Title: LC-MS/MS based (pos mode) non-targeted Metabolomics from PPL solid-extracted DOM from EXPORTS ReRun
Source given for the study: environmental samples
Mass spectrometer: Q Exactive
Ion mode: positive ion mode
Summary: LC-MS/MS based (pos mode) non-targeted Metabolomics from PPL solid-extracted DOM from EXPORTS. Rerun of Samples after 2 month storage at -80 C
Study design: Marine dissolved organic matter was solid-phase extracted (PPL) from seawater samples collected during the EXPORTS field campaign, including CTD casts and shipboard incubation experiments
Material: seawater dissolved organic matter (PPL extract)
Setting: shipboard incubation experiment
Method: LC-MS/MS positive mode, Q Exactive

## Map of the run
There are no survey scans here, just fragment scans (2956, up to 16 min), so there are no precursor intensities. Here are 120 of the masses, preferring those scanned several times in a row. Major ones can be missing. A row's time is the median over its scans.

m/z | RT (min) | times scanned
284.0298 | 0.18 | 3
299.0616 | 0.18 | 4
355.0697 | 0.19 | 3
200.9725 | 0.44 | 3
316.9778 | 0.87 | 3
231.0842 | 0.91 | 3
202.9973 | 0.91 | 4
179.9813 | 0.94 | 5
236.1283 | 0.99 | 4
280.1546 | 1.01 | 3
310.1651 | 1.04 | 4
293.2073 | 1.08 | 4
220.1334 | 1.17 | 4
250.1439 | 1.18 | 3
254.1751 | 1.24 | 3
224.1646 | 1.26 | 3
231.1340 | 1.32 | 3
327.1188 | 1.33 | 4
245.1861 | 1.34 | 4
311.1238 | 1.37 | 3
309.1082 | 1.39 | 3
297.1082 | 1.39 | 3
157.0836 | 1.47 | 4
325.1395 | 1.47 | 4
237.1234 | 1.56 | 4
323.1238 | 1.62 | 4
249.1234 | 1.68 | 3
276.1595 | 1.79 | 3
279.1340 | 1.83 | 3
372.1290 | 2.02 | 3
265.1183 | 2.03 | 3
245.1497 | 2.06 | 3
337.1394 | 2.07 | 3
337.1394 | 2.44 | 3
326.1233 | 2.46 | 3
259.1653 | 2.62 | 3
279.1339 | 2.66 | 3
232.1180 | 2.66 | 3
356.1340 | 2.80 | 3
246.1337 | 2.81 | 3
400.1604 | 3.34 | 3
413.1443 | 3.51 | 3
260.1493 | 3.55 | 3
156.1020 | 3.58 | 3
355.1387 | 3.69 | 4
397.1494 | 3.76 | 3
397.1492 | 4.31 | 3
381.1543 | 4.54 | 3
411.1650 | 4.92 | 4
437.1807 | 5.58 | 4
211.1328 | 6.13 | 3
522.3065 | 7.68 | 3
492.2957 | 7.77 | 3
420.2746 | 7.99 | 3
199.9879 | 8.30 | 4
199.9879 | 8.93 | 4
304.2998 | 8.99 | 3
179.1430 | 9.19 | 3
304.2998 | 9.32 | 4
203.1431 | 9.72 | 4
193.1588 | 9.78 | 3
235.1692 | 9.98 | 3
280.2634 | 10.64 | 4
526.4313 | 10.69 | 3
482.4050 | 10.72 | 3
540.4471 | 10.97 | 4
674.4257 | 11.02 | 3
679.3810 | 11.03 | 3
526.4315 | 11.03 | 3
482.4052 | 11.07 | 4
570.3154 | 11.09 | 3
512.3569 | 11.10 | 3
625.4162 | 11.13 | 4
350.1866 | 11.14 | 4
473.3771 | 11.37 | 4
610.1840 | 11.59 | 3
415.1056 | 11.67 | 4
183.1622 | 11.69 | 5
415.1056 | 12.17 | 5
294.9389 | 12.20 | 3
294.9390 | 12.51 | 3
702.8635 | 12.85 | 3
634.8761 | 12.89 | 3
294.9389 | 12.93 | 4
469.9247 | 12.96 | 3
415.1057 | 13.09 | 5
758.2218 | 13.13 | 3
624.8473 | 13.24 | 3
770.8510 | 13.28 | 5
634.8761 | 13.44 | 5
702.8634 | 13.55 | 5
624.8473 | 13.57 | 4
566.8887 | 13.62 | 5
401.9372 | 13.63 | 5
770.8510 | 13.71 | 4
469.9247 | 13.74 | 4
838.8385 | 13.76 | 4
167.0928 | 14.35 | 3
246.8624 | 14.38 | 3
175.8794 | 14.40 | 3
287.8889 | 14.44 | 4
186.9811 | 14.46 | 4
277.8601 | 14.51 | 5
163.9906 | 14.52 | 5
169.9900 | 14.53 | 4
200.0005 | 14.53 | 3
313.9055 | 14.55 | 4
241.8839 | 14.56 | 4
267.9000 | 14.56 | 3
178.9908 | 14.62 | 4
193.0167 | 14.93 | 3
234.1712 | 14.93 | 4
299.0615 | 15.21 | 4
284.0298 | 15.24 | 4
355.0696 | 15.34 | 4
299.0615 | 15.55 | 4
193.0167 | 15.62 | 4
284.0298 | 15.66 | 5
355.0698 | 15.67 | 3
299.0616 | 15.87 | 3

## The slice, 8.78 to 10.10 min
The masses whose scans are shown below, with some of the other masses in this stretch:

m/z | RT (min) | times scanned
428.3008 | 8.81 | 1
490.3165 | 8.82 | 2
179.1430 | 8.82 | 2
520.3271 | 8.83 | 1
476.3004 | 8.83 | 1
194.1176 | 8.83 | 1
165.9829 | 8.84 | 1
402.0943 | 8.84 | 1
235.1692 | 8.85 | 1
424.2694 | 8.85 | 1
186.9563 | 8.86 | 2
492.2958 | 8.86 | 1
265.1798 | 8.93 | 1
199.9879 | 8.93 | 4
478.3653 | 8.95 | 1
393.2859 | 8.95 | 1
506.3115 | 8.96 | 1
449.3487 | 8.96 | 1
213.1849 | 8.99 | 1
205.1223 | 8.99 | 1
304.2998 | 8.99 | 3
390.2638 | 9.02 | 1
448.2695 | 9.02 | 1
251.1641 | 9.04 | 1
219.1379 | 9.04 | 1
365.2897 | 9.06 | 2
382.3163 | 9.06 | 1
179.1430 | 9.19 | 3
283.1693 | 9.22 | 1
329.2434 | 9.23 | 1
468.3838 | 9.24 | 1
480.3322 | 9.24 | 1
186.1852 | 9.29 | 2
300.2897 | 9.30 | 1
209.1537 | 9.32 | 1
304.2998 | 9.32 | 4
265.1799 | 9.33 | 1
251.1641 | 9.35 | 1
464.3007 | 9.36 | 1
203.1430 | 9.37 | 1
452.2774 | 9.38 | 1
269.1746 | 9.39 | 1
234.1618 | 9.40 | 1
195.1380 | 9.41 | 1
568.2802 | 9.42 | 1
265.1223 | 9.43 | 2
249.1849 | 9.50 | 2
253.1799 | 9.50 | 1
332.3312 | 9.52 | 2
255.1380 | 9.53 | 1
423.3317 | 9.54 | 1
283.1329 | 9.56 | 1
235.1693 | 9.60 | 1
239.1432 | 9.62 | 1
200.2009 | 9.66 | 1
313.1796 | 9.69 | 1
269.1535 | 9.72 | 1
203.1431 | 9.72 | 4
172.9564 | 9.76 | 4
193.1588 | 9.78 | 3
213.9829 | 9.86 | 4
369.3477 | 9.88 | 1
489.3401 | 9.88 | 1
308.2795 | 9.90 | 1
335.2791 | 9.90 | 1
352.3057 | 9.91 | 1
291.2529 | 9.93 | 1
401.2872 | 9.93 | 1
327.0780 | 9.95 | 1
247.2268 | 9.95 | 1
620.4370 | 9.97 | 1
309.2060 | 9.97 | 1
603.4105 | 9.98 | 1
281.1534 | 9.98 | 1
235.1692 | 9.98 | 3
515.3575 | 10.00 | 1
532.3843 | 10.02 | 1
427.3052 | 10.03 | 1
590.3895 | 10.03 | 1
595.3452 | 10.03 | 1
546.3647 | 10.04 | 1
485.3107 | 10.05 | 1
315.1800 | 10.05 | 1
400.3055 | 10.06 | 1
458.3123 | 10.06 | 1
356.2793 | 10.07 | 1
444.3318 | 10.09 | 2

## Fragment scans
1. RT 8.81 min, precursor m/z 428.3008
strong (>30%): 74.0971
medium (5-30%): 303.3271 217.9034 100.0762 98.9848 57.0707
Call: Best ion formula, uncertain: C23H42NO6+. A better scan would help confirm this.
Fragment ions:
- 57.0707: C4H9+
- 74.0971: C4H12N+
- 100.0762: C5H10NO+

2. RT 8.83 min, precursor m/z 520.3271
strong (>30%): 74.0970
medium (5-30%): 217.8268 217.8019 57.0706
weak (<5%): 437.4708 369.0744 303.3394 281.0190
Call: Small ions: 74.0970 C4H12N+, 57.0706 C4H9+. Formula candidates: C29H46NO7+ 0.49.

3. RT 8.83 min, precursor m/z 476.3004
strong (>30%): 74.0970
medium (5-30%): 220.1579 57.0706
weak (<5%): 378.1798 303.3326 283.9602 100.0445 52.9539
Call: Best ion formula, uncertain: C27H42NO6+. A better scan would help confirm this.
Fragment ions:
- 57.0706: C4H9+
- 74.0970: C4H12N+

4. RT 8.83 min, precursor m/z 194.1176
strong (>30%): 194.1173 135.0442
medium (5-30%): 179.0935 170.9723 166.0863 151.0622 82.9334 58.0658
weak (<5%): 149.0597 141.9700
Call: Ion C11H16NO2+, likely [M+H]+ of C11H15NO2; structure open. A better scan would help confirm this.
Fragment ions:
- 58.0658: C3H8N+
- 135.0442: C8H7O2+ loss of C3H9N
- 149.0597: C9H9O2+ loss of C2H7N
- 151.0622: C8H9NO2+•
- 166.0863: C9H12NO2+ loss of C2H4
- 194.1173: precursor

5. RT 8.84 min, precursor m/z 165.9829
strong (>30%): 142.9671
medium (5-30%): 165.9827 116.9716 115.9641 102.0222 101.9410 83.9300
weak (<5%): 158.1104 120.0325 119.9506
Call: Likely inorganic or metal-containing ion.

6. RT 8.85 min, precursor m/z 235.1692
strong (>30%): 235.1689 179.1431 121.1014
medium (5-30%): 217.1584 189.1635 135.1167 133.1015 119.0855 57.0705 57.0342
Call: Ion C15H23O2+, likely [M+H]+ of C15H22O2; structure open.
Fragment ions:
- 57.0342: C3H5O+
- 57.0705: C4H9+
- 119.0855: C9H11+
- 121.1014: C9H13+
- 133.1015: C10H13+
- 135.1167: C10H15+
- 179.1431: C12H19O+ loss of C3H4O
- 189.1635: C14H21+ loss of CH2O2
- 217.1584: C15H21O+ loss of H2O
- 235.1689: precursor

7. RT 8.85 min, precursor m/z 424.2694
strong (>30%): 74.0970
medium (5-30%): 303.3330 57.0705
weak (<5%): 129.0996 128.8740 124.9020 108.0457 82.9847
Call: Best ion formula, uncertain: C23H38NO6+. Another ion of the same compound would help confirm this.
Fragment ions:
- 57.0705: C4H9+
- 74.0970: C4H12N+

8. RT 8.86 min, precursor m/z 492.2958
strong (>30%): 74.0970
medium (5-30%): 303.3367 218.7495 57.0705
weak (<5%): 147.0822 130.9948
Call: Small ions: 74.0970 C4H12N+, 57.0705 C4H9+.

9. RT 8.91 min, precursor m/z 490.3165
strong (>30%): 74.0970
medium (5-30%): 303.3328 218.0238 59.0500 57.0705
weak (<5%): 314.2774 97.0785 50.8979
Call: Best ion formula, uncertain: C28H44NO6+. A better scan would help confirm this.
Fragment ions:
- 57.0705: C4H9+
- 59.0500: C3H7O+
- 74.0970: C4H12N+

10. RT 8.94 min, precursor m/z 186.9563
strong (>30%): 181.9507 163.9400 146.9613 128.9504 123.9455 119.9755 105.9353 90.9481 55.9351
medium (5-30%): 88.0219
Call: Likely inorganic or metal-containing ion.

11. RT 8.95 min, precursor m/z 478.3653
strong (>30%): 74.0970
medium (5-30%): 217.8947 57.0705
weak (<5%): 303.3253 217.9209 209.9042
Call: Small ions: 74.0970 C4H12N+, 57.0705 C4H9+. Formula candidates: C25H53NO5P+ 0.09.

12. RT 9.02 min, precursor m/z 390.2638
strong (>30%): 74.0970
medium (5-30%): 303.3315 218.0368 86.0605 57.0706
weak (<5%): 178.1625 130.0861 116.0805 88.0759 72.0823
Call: The ion is C23H36NO4+.
Fragment ions:
- 57.0706: C4H9+
- 74.0970: C4H12N+
- 86.0605: C4H8NO+
- 88.0759: C4H10NO+
- 130.0861: C6H12NO2+

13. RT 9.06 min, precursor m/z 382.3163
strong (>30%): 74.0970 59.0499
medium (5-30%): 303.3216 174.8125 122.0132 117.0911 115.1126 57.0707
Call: The ion is C19H44NO6+. Another ion of the same compound would help confirm this.
Fragment ions:
- 57.0707: C4H9+
- 59.0499: C3H7O+
- 115.1126: C7H15O+
- 117.0911: C6H13O2+

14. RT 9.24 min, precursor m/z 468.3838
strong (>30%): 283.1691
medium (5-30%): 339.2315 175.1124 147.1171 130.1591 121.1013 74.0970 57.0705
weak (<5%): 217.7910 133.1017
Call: Level 4: C31H49NO2 | [M+H]+.
Fragment ions:
- 57.0705: C4H9+
- 74.0970: C4H12N+
- 121.1013: C9H13+
- 130.1591: C8H20N+
- 147.1171: C11H15+
- 175.1124: C12H15O+
- 283.1691: C19H23O2+

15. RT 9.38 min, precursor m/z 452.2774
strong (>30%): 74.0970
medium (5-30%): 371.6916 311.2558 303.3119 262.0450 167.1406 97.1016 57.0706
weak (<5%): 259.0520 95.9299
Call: Ion C21H43NO7P+, likely [M+H]+ of C21H42NO7P; structure open. Class: Glycerophospholipids. A better scan would help confirm this.
Fragment ions:
- 57.0706: C4H9+
- 74.0970: C4H12N+
- 97.1016: C7H13+

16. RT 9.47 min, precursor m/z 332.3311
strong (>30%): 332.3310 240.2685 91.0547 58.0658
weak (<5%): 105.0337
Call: The ion is C23H42N+. Class: Benzene and substituted derivatives.
Fragment ions:
- 58.0658: C3H8N+
- 91.0547: C7H7+
- 240.2685: C16H34N+ loss of C7H8
- 332.3310: precursor

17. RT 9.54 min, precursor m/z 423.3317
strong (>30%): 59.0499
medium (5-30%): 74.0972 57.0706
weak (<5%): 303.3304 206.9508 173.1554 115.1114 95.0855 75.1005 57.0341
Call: The ion is C22H47O7+. Class: Organooxygen compounds.
Chance of each structure for C22H46O7 [M+H]+:
- CCCCOCC(C)OCC(C)OCC(C)OCC(C)OCC(C)OCC(C)O: 23%
- CCCCOC(C)COC(C)COC(C)COC(C)COC(C)COC(C)CO: 6%
- CC(C)COC(C)COC(C)COC(C)COC(C)COC(C)COC(C)CO: 5%
- none of these: 66%
Fragment ions:
- 57.0706: C4H9+
- 59.0499: C3H7O+
- 115.1114: C7H15O+

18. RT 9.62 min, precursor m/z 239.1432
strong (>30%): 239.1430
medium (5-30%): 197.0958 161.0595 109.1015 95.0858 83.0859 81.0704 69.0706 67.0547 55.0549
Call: The ion is C17H19O+.
Fragment ions:
- 55.0549: C4H7+
- 67.0547: C5H7+
- 69.0706: C5H9+
- 81.0704: C6H9+
- 83.0859: C6H11+
- 95.0858: C7H11+
- 109.1015: C8H13+
- 197.0958: C14H13O+ loss of C3H6
- 239.1430: precursor

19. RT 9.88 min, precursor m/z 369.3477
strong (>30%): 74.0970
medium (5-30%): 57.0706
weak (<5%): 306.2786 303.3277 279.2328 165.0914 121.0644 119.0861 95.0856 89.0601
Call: Best ion formula, uncertain: C22H45N2O2+.
Fragment ions:
- 57.0706: C4H9+
- 74.0970: C4H12N+
- 121.0644: C8H9O+

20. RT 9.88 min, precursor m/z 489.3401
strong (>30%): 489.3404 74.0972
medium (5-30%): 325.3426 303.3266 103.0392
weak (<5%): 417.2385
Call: Best ion formula, uncertain: C24H50NaO8+. Another ion of the same compound would help confirm this.

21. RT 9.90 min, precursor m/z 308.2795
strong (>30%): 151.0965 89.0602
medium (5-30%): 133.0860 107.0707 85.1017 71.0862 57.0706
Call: Ion C16H38NO4+, likely [M+NH4]+ of C16H34O4; structure open. Class: Organooxygen compounds.
Chance of each structure for C16H34O4 [M+NH4]+:
- 2-[2-(2-decoxyethoxy)ethoxy]ethanol, CCCCCCCCCCOCCOCCOCCO: 49%
- 2-[2-[2-(8-methylnonoxy)ethoxy]ethoxy]ethanol, CC(C)CCCCCCCOCCOCCOCCO: 14%
- 2-[2-[2-(3-methylnonoxy)ethoxy]ethoxy]ethanol, CCCCCCC(C)CCOCCOCCOCCO: 6%
- 2-[2-[2-(7-methylnonoxy)ethoxy]ethoxy]ethanol, CCC(C)CCCCCCOCCOCCOCCO: 4%
- none of these: 27%
Fragment ions:
- 57.0706: C4H9+
- 71.0862: C5H11+
- 85.1017: C6H13+
- 107.0707: C4H11O3+
- 151.0965: C6H15O4+

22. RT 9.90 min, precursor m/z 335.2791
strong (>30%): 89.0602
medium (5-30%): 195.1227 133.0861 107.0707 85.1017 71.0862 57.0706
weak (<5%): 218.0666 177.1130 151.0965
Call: Tentatively 2-[2-[2-(2-decoxyethoxy)ethoxy]ethoxy]ethanol, CCCCCCCCCCOCCOCCOCCOCCO or a related isomer (C18H38O5, [M+H]+).
Fragment ions:
- 57.0706: C4H9+
- 71.0862: C5H11+
- 85.1017: C6H13+
- 107.0707: C4H11O3+
- 151.0965: C6H15O4+
- 195.1227: C8H19O5+

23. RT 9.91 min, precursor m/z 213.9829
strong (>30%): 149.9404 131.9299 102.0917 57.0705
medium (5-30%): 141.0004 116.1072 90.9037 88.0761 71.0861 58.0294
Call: Probably not a sample metabolite as such: iron adduct ion, FeC6H9N3Cl+.

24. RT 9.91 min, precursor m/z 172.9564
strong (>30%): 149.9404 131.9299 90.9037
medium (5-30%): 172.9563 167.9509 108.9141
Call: Likely inorganic or metal-containing ion.

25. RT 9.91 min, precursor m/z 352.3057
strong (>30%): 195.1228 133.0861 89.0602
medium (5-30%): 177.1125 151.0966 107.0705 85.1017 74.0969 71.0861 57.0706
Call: Appears at about the same time as scan 22, and together they fit one molecule, C18H38O5, as [M+H]+ there and [M+NH4]+ here. Tentatively 2-[2-[2-(2-decoxyethoxy)ethoxy]ethoxy]ethanol, CCCCCCCCCCOCCOCCOCCOCCO or a related isomer (C18H38O5, [M+NH4]+).
Fragment ions:
- 57.0706: C4H9+
- 71.0861: C5H11+
- 85.1017: C6H13+
- 107.0705: C4H11O3+
- 151.0966: C6H15O4+
- 195.1228: C8H19O5+

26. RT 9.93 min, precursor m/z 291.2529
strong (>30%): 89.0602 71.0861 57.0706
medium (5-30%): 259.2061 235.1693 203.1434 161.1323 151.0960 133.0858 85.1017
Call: Appears at about the same time as scan 21, and the two masses fit one molecule, C16H34O4, as [M+NH4]+ there and [M+H]+ here. Tentatively 2-[2-(2-decoxyethoxy)ethoxy]ethanol, CCCCCCCCCCOCCOCCOCCO or a related isomer (C16H34O4, [M+H]+). Class: Organooxygen compounds.
Fragment ions:
- 57.0706: C4H9+
- 71.0861: C5H11+
- 85.1017: C6H13+
- 151.0960: C6H15O4+

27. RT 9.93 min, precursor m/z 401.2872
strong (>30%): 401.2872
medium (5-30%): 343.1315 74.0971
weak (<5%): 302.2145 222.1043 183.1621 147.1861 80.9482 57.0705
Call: Best ion formula, uncertain: C20H42NaO6+. Another ion of the same compound would help confirm this.

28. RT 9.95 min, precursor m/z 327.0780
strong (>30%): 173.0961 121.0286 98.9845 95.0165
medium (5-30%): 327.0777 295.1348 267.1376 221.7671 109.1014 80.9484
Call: Small ions: 109.1014 C8H13+.

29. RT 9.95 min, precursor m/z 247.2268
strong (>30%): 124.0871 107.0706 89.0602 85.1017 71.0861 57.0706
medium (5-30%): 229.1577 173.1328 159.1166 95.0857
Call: Ion C14H31O3+, likely [M+H]+ of C14H30O3; structure open. Class: Organooxygen compounds.
Chance of each structure for C14H30O3 [M+H]+:
- 2-(2-decoxyethoxy)ethanol, CCCCCCCCCCOCCOCCO: 41%
- none of these: 59%
Fragment ions:
- 57.0706: C4H9+
- 71.0861: C5H11+
- 85.1017: C6H13+
- 95.0857: C7H11+
- 107.0706: C4H11O3+

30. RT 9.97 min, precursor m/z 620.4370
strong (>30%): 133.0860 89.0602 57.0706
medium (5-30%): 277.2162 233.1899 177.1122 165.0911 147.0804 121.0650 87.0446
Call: Level 3: related to the [M+NH4]+ ion of Nonoxynol-9, CCCCCCCCCc1ccc(OCCOCCOCCOCCOCCOCCOCCOCCOCCO)cc1, with -CH2 (-14.0157 Da). Likely C32H58O10, observed as [M+NH4]+. Most simply one CH2 fewer (demethylated form or lower homolog), position undetermined.
Fragment ions:
- 57.0706: C4H9+
- 87.0446: C4H7O2+
- 89.0602: C4H9O2+
- 121.0650: C8H9O+
- 133.0860: C6H13O3+
- 147.0804: C10H11O+
- 165.0911: C10H13O2+
- 177.1122: C8H17O4+
- 233.1899: C16H25O+
- 277.2162: C18H29O2+

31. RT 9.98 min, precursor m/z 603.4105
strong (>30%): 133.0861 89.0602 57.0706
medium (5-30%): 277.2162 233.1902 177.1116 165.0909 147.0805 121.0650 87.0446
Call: Comes out with scan 30, and the two masses fit one molecule, C32H58O10, as [M+NH4]+ there and [M+H]+ here. Tentatively Igepal CA, CC(C)(C)CC(C)(C)c1ccc(OCCOCCOCCOCCOCCOCCOCCOCCOCCO)cc1 (C32H58O10, [M+H]+). Class: Benzene and substituted derivatives.
Chance of each structure for C32H58O10 [M+H]+:
- Igepal CA, CC(C)(C)CC(C)(C)c1ccc(OCCOCCOCCOCCOCCOCCOCCOCCOCCO)cc1: 58%
- none of these: 42%
Fragment ions:
- 57.0706: C4H9+
- 87.0446: C4H7O2+
- 89.0602: C4H9O2+
- 121.0650: C8H9O+
- 133.0861: C6H13O3+
- 147.0805: C10H11O+
- 165.0909: C10H13O2+
- 233.1902: C16H25O+
- 277.2162: C18H29O2+

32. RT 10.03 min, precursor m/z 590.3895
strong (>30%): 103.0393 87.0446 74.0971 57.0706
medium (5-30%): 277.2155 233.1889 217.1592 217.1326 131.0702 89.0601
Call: The ion is C30H56NO10+. Class: Benzene and substituted derivatives.
Fragment ions:
- 57.0706: C4H9+
- 87.0446: C4H7O2+
- 89.0601: C4H9O2+
- 103.0393: C4H7O3+
- 131.0702: C6H11O3+
- 217.1592: C15H21O+

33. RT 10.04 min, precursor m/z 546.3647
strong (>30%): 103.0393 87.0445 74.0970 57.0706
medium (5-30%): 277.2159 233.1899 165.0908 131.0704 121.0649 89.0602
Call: The ion is C28H52NO9+.
Fragment ions:
- 57.0706: C4H9+
- 87.0445: C4H7O2+
- 89.0602: C4H9O2+
- 103.0393: C4H7O3+
- 121.0649: C8H9O+
- 131.0704: C6H11O3+
- 165.0908: C10H13O2+
- 233.1899: C16H25O+

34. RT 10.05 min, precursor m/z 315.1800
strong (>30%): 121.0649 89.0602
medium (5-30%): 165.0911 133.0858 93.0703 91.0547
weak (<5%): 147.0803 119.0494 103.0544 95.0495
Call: The ion is C16H27O6+. May be an in-source fragment.
Fragment ions:
- 89.0602: C4H9O2+
- 91.0547: C7H7+
- 93.0703: C7H9+
- 95.0495: C6H7O+
- 103.0544: C8H7+
- 121.0649: C8H9O+
- 133.0858: C6H13O3+
- 147.0803: C10H11O+
- 165.0911: C10H13O2+

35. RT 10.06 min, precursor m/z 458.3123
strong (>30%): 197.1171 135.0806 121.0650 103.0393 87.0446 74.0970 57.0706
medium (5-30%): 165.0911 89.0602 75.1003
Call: The ion is C24H44NO7+.
Fragment ions:
- 57.0706: C4H9+
- 87.0446: C4H7O2+
- 103.0393: C4H7O3+
- 121.0650: C8H9O+
- 135.0806: C9H11O+
- 165.0911: C10H13O2+
- 197.1171: C11H17O3+

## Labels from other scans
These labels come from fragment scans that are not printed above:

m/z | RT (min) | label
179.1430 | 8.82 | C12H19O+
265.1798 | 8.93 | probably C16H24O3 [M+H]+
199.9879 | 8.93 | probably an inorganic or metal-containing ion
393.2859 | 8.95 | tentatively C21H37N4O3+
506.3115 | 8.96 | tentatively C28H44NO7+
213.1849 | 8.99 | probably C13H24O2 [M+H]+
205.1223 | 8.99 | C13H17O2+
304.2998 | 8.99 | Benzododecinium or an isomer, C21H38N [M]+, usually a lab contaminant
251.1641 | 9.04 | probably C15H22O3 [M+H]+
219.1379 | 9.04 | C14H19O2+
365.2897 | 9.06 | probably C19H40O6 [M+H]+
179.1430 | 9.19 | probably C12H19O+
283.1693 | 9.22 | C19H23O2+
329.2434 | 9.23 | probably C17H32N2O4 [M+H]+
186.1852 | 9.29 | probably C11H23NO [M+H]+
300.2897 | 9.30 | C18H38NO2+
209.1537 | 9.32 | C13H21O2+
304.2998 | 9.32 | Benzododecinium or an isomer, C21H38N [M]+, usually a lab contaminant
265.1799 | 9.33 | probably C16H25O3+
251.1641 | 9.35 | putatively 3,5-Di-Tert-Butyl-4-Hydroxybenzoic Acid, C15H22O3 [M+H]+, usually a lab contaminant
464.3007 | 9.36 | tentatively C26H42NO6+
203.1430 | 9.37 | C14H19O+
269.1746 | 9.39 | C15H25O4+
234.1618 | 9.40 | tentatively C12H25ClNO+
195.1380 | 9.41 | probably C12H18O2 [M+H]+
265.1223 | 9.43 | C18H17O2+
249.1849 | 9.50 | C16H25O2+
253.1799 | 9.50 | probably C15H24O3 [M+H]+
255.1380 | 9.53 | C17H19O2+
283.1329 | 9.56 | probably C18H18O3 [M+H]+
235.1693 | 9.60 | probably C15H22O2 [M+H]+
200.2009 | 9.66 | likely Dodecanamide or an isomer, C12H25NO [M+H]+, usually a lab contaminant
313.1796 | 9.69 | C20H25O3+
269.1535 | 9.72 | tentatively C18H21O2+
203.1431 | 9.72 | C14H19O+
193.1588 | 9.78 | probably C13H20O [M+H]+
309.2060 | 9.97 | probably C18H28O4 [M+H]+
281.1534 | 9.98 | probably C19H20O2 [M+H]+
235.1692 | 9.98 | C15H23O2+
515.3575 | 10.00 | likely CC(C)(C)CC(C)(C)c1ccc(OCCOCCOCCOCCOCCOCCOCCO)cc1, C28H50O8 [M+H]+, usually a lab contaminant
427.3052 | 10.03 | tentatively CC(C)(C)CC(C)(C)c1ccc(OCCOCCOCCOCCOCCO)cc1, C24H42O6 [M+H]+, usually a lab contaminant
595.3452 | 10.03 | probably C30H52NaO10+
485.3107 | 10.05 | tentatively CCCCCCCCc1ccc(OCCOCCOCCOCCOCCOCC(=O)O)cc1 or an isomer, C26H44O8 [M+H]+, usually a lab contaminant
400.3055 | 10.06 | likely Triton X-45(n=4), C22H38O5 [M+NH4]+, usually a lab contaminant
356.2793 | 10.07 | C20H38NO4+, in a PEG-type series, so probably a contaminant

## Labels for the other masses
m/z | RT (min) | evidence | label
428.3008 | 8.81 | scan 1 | tentatively C23H42NO6+
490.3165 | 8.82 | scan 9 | tentatively C28H44NO6+
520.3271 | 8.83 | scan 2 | unknown
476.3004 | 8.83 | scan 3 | tentatively C27H42NO6+
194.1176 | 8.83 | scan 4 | probably C11H15NO2 [M+H]+
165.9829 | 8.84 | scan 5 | probably an inorganic or metal-containing ion
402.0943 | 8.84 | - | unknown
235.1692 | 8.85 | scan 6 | probably C15H22O2 [M+H]+
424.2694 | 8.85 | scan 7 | tentatively C23H38NO6+
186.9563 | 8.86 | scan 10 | probably an inorganic or metal-containing ion
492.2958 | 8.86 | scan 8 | unknown
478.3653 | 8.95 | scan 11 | unknown
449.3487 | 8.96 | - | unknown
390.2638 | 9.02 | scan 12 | C23H36NO4+
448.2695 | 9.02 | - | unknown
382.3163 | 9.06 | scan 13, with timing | probably [M+NH4]+ of the molecule that gives 365.2897 (C19H40O6)
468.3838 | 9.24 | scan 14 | probably C31H49NO2 [M+H]+
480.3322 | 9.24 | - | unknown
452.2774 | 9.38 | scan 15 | probably C21H42NO7P [M+H]+
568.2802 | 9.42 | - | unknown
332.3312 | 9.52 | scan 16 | C23H42N+
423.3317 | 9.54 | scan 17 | C22H47O7+
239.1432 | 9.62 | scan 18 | C17H19O+
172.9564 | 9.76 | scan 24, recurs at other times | probably an inorganic or metal-containing ion (perhaps background, or a peak's tail)
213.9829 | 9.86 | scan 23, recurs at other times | probably an iron adduct ion (perhaps background, or a peak's tail)
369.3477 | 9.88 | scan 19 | tentatively C22H45N2O2+
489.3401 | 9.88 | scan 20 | tentatively C24H50NaO8+
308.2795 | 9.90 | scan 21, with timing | probably [M+NH4]+ of the molecule that gives 291.2529 (tentatively 2-[2-(2-decoxyethoxy)ethoxy]ethanol or an isomer), usually a lab contaminant
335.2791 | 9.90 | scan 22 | tentatively 2-[2-[2-(2-decoxyethoxy)ethoxy]ethoxy]ethanol or an isomer, C18H38O5 [M+H]+, usually a lab contaminant
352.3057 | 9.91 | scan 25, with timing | probably [M+NH4]+ of the molecule that gives 335.2791 (C18H38O5), usually a lab contaminant
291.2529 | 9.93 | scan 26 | tentatively 2-[2-(2-decoxyethoxy)ethoxy]ethanol or an isomer, C16H34O4 [M+H]+, usually a lab contaminant
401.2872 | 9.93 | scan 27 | tentatively C20H42NaO6+
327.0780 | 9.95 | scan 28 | unknown
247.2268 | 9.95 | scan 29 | probably C14H30O3 [M+H]+
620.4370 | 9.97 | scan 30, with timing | probably [M+NH4]+ of the molecule that gives 603.4105 (tentatively Igepal CA), usually a lab contaminant
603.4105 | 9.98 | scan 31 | tentatively Igepal CA, C32H58O10 [M+H]+, usually a lab contaminant
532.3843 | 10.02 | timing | probably [M+NH4]+ of the molecule that gives 515.3575 (C28H50O8), usually a lab contaminant
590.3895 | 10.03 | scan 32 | C30H56NO10+
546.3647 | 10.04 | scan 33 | C28H52NO9+
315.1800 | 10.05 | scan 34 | C16H27O6+
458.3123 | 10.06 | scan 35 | C24H44NO7+
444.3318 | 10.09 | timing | probably [M+NH4]+ of the molecule that gives 427.3052 (tentatively CC(C)(C)CC(C)(C)c1ccc(OCCOCCOCCOCCOCCO)cc1), usually a lab contaminant

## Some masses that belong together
- At 9.06 min, 2 masses probably come from one molecule, C19H40O6: 365.2897 [M+H]+ and 382.3163 [M+NH4]+.
- At 9.90 min, 2 masses probably come from one molecule, tentatively 2-[2-[2-(2-decoxyethoxy)ethoxy]ethoxy]ethanol or an isomer (C18H38O5), usually a lab contaminant: 335.2791 [M+H]+ and 352.3057 [M+NH4]+.
- At 9.93 min, 2 masses probably come from one molecule, tentatively 2-[2-(2-decoxyethoxy)ethoxy]ethanol or an isomer (C16H34O4), usually a lab contaminant: 291.2529 [M+H]+ and 308.2795 [M+NH4]+.
- At 9.98 min, 2 masses probably come from one molecule, tentatively Igepal CA (C32H58O10), usually a lab contaminant: 603.4105 [M+H]+ and 620.4370 [M+NH4]+.
- At 10.00 min, 2 masses probably come from one molecule, likely CC(C)(C)CC(C)(C)c1ccc(OCCOCCOCCOCCOCCOCCOCCO)cc1 (C28H50O8), usually a lab contaminant: 515.3575 [M+H]+ and 532.3843 [M+NH4]+.
- At 10.03 min, 2 masses probably come from one molecule, tentatively CC(C)(C)CC(C)(C)c1ccc(OCCOCCOCCOCCOCCO)cc1 (C24H42O6), usually a lab contaminant: 427.3052 [M+H]+ and 444.3318 [M+NH4]+.